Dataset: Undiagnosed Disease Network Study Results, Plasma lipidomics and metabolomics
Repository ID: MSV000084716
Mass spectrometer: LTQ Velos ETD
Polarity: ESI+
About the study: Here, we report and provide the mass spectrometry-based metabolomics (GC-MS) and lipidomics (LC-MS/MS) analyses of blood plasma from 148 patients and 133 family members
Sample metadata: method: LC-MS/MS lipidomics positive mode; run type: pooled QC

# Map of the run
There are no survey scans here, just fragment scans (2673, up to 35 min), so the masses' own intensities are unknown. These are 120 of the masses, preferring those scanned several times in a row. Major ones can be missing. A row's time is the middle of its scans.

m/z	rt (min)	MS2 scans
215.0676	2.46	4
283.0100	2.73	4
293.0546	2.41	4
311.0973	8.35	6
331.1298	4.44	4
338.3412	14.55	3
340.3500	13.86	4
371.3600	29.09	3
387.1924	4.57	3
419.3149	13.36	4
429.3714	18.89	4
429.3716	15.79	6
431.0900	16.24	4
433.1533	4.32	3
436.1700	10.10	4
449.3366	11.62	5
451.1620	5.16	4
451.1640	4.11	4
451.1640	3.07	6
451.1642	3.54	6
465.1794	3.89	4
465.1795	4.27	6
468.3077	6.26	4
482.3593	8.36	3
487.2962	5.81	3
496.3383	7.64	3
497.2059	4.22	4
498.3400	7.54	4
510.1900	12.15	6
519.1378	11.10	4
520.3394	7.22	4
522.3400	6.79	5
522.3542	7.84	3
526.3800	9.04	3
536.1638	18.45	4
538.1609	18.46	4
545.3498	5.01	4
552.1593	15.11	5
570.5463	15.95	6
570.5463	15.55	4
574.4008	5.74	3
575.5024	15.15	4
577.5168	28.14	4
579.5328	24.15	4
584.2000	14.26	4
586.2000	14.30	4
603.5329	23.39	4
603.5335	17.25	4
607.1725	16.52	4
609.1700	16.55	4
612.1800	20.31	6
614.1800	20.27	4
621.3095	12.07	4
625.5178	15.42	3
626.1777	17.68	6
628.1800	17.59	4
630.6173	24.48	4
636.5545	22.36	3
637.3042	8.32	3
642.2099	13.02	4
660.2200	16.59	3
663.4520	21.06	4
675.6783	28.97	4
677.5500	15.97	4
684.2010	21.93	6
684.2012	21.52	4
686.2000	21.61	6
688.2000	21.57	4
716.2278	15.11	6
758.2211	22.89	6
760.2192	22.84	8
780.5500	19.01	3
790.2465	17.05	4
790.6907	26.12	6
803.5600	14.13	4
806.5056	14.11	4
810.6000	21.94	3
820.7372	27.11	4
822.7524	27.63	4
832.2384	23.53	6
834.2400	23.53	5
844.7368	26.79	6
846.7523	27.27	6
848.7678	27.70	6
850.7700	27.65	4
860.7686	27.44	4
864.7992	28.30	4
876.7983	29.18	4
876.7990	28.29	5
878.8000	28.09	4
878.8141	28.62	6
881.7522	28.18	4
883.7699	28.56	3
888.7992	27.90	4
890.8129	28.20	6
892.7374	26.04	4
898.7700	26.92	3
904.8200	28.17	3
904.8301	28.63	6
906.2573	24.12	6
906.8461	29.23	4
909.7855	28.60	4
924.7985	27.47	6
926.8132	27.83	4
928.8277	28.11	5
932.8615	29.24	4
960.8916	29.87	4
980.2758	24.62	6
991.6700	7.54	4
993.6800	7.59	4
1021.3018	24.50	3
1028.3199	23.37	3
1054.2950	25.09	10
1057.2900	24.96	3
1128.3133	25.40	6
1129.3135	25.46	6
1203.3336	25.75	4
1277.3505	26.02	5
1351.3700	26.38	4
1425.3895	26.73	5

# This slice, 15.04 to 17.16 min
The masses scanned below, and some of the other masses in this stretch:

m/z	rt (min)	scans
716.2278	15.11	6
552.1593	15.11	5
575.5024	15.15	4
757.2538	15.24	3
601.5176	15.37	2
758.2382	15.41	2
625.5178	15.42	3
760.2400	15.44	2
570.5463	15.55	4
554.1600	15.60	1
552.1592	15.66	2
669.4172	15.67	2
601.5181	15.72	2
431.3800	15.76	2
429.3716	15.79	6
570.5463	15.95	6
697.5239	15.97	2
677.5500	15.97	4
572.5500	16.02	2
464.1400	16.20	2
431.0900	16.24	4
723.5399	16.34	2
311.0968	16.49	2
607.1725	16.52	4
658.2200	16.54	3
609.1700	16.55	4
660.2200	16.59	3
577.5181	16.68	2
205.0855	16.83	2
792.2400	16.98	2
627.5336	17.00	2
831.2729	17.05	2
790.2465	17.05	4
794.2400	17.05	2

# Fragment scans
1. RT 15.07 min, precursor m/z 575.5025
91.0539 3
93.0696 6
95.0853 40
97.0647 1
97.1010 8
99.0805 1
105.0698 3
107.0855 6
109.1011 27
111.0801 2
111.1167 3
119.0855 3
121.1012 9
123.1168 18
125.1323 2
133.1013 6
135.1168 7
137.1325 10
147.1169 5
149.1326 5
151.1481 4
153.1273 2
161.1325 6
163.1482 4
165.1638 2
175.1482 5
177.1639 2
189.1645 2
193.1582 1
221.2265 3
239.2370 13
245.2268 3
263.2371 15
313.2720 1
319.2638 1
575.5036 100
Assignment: The ion is C37H67O4+. Confidence 0.99.
Assigned peaks:
575.5036 C37H67O4+ (precursor)
263.2371 C18H31O+
245.2268 C18H29+
239.2370 C16H31O+
221.2265 C16H29+
189.1645 C14H21+
175.1482 C13H19+
163.1482 C12H19+
161.1325 C12H17+
153.1273 C10H17O+
151.1481 C11H19+
149.1326 C11H17+
147.1169 C11H15+
137.1325 C10H17+
135.1168 C10H15+
133.1013 C10H13+
125.1323 C9H17+
123.1168 C9H15+
121.1012 C9H13+
119.0855 C9H11+
111.1167 C8H15+
109.1011 C8H13+
107.0855 C8H11+
105.0698 C8H9+
97.1010 C7H13+
95.0853 C7H11+
93.0696 C7H9+
91.0539 C7H7+

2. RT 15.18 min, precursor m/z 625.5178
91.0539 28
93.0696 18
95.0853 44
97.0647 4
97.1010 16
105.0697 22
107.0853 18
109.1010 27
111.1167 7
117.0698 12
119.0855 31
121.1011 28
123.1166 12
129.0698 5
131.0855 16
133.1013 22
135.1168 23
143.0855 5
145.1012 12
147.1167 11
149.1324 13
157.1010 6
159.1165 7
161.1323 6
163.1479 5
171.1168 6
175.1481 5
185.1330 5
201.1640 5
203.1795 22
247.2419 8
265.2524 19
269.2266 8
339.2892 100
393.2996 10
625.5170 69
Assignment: C41H69O4+; most likely C41H70O5 as [M+H-H2O]+. No structure assigned. Confidence 0.98. Class: Glycerolipids.
Assigned peaks:
625.5170 C41H69O4+ (precursor)
393.2996 C24H41O4+
339.2892 C21H39O3+
269.2266 C20H29+
265.2524 C18H33O+
247.2419 C18H31+
203.1795 C15H23+
201.1640 C15H21+
185.1330 C14H17+
175.1481 C13H19+
171.1168 C13H15+
163.1479 C12H19+
161.1323 C12H17+
159.1165 C12H15+
157.1010 C12H13+
149.1324 C11H17+
147.1167 C11H15+
145.1012 C11H13+
143.0855 C11H11+
135.1168 C10H15+
133.1013 C10H13+
131.0855 C10H11+
129.0698 C10H9+
123.1166 C9H15+
121.1011 C9H13+
119.0855 C9H11+
117.0698 C9H9+
111.1167 C8H15+
109.1010 C8H13+
107.0853 C8H11+
105.0697 C8H9+
97.1010 C7H13+
97.0647 C6H9O+
95.0853 C7H11+
93.0696 C7H9+
91.0539 C7H7+

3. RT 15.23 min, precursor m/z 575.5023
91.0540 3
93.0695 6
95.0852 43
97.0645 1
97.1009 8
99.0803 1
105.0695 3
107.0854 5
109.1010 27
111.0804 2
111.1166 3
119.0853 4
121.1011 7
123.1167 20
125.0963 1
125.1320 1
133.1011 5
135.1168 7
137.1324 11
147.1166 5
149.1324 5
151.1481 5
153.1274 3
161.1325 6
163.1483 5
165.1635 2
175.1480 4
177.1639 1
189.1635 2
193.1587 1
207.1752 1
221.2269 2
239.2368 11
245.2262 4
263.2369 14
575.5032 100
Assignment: The ion is C37H67O4+. Confidence 0.99.
Assigned peaks:
575.5032 C37H67O4+ (precursor)
263.2369 C18H31O+
245.2262 C18H29+
239.2368 C16H31O+
221.2269 C16H29+
189.1635 C14H21+
175.1480 C13H19+
165.1635 C12H21+
163.1483 C12H19+
161.1325 C12H17+
153.1274 C10H17O+
151.1481 C11H19+
149.1324 C11H17+
147.1166 C11H15+
137.1324 C10H17+
135.1168 C10H15+
133.1011 C10H13+
123.1167 C9H15+
121.1011 C9H13+
119.0853 C9H11+
111.1166 C8H15+
109.1010 C8H13+
107.0854 C8H11+
105.0695 C8H9+
97.1009 C7H13+
95.0852 C7H11+
93.0695 C7H9+
91.0540 C7H7+

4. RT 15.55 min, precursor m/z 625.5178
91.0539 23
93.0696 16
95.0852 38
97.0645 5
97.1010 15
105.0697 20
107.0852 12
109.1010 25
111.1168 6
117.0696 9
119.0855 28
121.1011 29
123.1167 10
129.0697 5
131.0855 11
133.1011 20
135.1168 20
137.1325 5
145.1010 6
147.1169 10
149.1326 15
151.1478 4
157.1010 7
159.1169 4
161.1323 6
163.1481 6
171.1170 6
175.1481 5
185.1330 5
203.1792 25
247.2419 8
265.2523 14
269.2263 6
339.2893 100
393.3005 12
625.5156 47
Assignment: C41H69O4+; most likely C41H70O5 as [M+H-H2O]+. No structure assigned. Confidence 0.98. Class: Glycerolipids.
Assigned peaks:
625.5156 C41H69O4+ (precursor)
393.3005 C24H41O4+
339.2893 C21H39O3+
269.2263 C20H29+
265.2523 C18H33O+
247.2419 C18H31+
203.1792 C15H23+
185.1330 C14H17+
175.1481 C13H19+
171.1170 C13H15+
163.1481 C12H19+
161.1323 C12H17+
157.1010 C12H13+
149.1326 C11H17+
147.1169 C11H15+
145.1010 C11H13+
137.1325 C10H17+
135.1168 C10H15+
133.1011 C10H13+
131.0855 C10H11+
129.0697 C10H9+
123.1167 C9H15+
121.1011 C9H13+
119.0855 C9H11+
117.0696 C9H9+
111.1168 C8H15+
109.1010 C8H13+
107.0852 C8H11+
105.0697 C8H9+
97.1010 C7H13+
97.0645 C6H9O+
95.0852 C7H11+
93.0696 C7H9+
91.0539 C7H7+

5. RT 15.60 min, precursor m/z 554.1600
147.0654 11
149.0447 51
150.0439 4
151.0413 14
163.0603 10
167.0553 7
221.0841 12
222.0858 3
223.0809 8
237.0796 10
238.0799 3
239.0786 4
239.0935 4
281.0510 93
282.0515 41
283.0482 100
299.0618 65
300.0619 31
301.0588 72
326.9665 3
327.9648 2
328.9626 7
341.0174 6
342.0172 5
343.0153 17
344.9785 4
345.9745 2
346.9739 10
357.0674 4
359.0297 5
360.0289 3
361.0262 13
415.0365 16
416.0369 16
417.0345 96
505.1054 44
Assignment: By mass alone: 163.0603 C6H11O5+, 147.0654 C6H11O4+.

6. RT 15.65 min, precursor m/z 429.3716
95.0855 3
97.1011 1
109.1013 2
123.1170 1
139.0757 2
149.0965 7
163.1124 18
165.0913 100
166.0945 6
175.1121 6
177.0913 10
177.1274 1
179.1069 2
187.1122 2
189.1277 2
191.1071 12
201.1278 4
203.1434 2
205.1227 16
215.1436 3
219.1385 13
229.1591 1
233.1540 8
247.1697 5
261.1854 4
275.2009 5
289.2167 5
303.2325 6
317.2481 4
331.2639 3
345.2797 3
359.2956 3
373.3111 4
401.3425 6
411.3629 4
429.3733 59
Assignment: The ion is C29H49O2+. Confidence 0.98.
Assigned peaks:
429.3733 C29H49O2+ (precursor)
411.3629 C29H47O+
401.3425 C27H45O2+
303.2325 C20H31O2+
289.2167 C19H29O2+
275.2009 C18H27O2+
247.1697 C16H23O2+
233.1540 C15H21O2+
219.1385 C14H19O2+
205.1227 C13H17O2+
201.1278 C14H17O+
191.1071 C12H15O2+
177.0913 C11H13O2+
175.1121 C12H15O+
165.0913 C10H13O2+
163.1124 C11H15O+
149.0965 C10H13O+

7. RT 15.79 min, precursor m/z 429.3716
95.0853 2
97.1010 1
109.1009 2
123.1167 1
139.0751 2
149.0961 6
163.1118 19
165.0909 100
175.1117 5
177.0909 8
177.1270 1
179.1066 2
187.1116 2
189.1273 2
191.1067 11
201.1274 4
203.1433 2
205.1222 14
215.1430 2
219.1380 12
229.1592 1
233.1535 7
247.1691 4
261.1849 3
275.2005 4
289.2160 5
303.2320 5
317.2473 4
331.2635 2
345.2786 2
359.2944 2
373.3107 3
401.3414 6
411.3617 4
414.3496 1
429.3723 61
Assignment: The ion is C29H49O2+. Confidence 0.99. Class: Prenol lipids.
Assigned peaks:
429.3723 C29H49O2+ (precursor)
411.3617 C29H47O+
401.3414 C27H45O2+
303.2320 C20H31O2+
289.2160 C19H29O2+
275.2005 C18H27O2+
247.1691 C16H23O2+
233.1535 C15H21O2+
219.1380 C14H19O2+
205.1222 C13H17O2+
201.1274 C14H17O+
191.1067 C12H15O2+
177.0909 C11H13O2+
175.1117 C12H15O+
165.0909 C10H13O2+
163.1118 C11H15O+
149.0961 C10H13O+

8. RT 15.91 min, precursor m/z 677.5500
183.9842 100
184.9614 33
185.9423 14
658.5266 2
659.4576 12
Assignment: Reads as inorganic or metal-containing ion. A better scan would help confirm this. Confidence 0.73.

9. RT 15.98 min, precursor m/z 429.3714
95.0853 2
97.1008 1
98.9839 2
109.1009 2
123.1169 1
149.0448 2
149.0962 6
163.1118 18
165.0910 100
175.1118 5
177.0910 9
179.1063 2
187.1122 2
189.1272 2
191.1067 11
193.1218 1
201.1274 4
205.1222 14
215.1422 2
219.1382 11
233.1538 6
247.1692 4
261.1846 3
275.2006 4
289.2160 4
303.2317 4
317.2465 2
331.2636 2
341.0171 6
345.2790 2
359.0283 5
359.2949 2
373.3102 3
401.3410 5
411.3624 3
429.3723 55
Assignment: The ion is C29H49O2+. Confidence 0.95.
Assigned peaks:
429.3723 C29H49O2+ (precursor)
401.3410 C27H45O2+
303.2317 C20H31O2+
289.2160 C19H29O2+
233.1538 C15H21O2+
219.1382 C14H19O2+
205.1222 C13H17O2+
191.1067 C12H15O2+
177.0910 C11H13O2+
175.1118 C12H15O+
165.0910 C10H13O2+
163.1118 C11H15O+
149.0962 C10H13O+

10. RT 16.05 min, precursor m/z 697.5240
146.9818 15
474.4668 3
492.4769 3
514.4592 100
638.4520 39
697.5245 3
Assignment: [M+Na]+ of SM 32:1;O2, C37H75N2O6P. Confidence 0.97.
Assigned peaks:
697.5245 C37H75N2NaO6P+ (precursor)
638.4520 C34H66NNaO6P+
514.4592 C32H61NNaO2+
146.9818 C2H5NaO4P+

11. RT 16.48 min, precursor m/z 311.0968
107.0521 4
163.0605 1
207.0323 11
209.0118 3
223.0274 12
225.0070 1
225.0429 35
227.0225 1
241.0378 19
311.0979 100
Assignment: Reads as siloxane background ion. Confidence 0.95.

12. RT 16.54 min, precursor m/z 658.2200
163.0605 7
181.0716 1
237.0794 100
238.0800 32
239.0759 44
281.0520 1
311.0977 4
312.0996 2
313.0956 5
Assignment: Ranked ion formulas (unconfirmed): C24H41N3O16P+ 0.09.

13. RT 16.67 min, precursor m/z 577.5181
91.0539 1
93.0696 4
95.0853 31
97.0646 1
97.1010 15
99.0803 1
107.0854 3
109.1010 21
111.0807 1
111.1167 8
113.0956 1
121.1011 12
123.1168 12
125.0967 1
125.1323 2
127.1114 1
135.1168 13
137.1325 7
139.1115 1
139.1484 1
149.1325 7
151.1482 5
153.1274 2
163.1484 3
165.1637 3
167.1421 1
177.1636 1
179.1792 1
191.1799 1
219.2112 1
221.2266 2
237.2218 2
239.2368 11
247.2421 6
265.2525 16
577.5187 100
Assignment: The ion is C37H69O4+. Confidence 1.00.
Assigned peaks:
577.5187 C37H69O4+ (precursor)
265.2525 C18H33O+
247.2421 C18H31+
239.2368 C16H31O+
237.2218 C16H29O+
221.2266 C16H29+
177.1636 C13H21+
165.1637 C12H21+
163.1484 C12H19+
153.1274 C10H17O+
151.1482 C11H19+
149.1325 C11H17+
137.1325 C10H17+
135.1168 C10H15+
125.1323 C9H17+
123.1168 C9H15+
121.1011 C9H13+
111.1167 C8H15+
109.1010 C8H13+
107.0854 C8H11+
97.1010 C7H13+
95.0853 C7H11+
93.0696 C7H9+

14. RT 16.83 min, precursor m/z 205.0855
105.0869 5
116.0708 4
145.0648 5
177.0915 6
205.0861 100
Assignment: The ion is C12H13O3+. Confidence 0.98.
Assigned peaks:
205.0861 C12H13O3+ (precursor)
177.0915 C11H13O2+
145.0648 C10H9O+

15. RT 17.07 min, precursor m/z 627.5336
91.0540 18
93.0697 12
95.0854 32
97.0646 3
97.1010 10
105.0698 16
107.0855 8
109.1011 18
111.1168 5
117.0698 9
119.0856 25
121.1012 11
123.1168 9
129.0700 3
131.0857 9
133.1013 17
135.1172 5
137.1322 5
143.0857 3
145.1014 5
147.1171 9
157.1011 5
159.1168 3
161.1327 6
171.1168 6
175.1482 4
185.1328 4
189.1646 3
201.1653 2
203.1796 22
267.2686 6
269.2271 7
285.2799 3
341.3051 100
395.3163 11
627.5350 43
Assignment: The ion is C41H71O4+. Confidence 0.96.
Assigned peaks:
627.5350 C41H71O4+ (precursor)
395.3163 C24H43O4+
341.3051 C21H41O3+
269.2271 C20H29+
267.2686 C18H35O+
203.1796 C15H23+
175.1482 C13H19+
171.1168 C13H15+
161.1327 C12H17+
157.1011 C12H13+
147.1171 C11H15+
145.1014 C11H13+
137.1322 C10H17+
135.1172 C10H15+
133.1013 C10H13+
131.0857 C10H11+
123.1168 C9H15+
121.1012 C9H13+
119.0856 C9H11+
117.0698 C9H9+
111.1168 C8H15+
109.1011 C8H13+
107.0855 C8H11+
105.0698 C8H9+
97.1010 C7H13+
95.0854 C7H11+
93.0697 C7H9+
91.0540 C7H7+

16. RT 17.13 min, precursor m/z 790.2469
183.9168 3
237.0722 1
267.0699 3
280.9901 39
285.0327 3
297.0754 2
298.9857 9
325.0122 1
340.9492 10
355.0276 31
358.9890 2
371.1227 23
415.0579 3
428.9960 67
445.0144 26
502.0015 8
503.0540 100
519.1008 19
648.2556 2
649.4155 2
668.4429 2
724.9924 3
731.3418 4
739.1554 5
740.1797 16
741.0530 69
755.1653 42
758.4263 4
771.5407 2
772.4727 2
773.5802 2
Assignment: Reads as siloxane background ion. A better scan would help confirm this. Confidence 0.93.

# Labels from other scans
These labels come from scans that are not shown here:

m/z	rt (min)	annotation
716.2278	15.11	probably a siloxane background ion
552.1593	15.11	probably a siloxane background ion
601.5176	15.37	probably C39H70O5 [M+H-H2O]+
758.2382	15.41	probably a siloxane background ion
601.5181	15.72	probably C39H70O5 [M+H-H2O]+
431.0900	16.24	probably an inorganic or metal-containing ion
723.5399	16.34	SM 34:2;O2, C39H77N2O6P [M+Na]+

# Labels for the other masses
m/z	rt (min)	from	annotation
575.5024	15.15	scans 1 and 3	C37H67O4+
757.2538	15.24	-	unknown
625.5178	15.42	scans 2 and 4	probably C41H70O5 [M+H-H2O]+
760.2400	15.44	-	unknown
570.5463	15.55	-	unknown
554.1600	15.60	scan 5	unknown
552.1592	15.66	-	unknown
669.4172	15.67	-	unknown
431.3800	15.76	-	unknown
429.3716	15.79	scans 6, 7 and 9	C29H49O2+
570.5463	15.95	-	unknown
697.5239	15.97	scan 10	SM 32:1;O2, C37H75N2O6P [M+Na]+
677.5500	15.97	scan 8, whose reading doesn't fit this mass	unknown
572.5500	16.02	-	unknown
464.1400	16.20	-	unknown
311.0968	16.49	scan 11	probably a siloxane background ion
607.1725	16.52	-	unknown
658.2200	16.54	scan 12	unknown
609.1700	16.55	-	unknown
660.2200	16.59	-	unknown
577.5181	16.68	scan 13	C37H69O4+
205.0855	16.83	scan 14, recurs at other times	C12H13O3+ (perhaps background, or a peak's tail)
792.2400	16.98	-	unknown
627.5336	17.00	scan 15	C41H71O4+
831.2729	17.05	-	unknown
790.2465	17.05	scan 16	probably a siloxane background ion
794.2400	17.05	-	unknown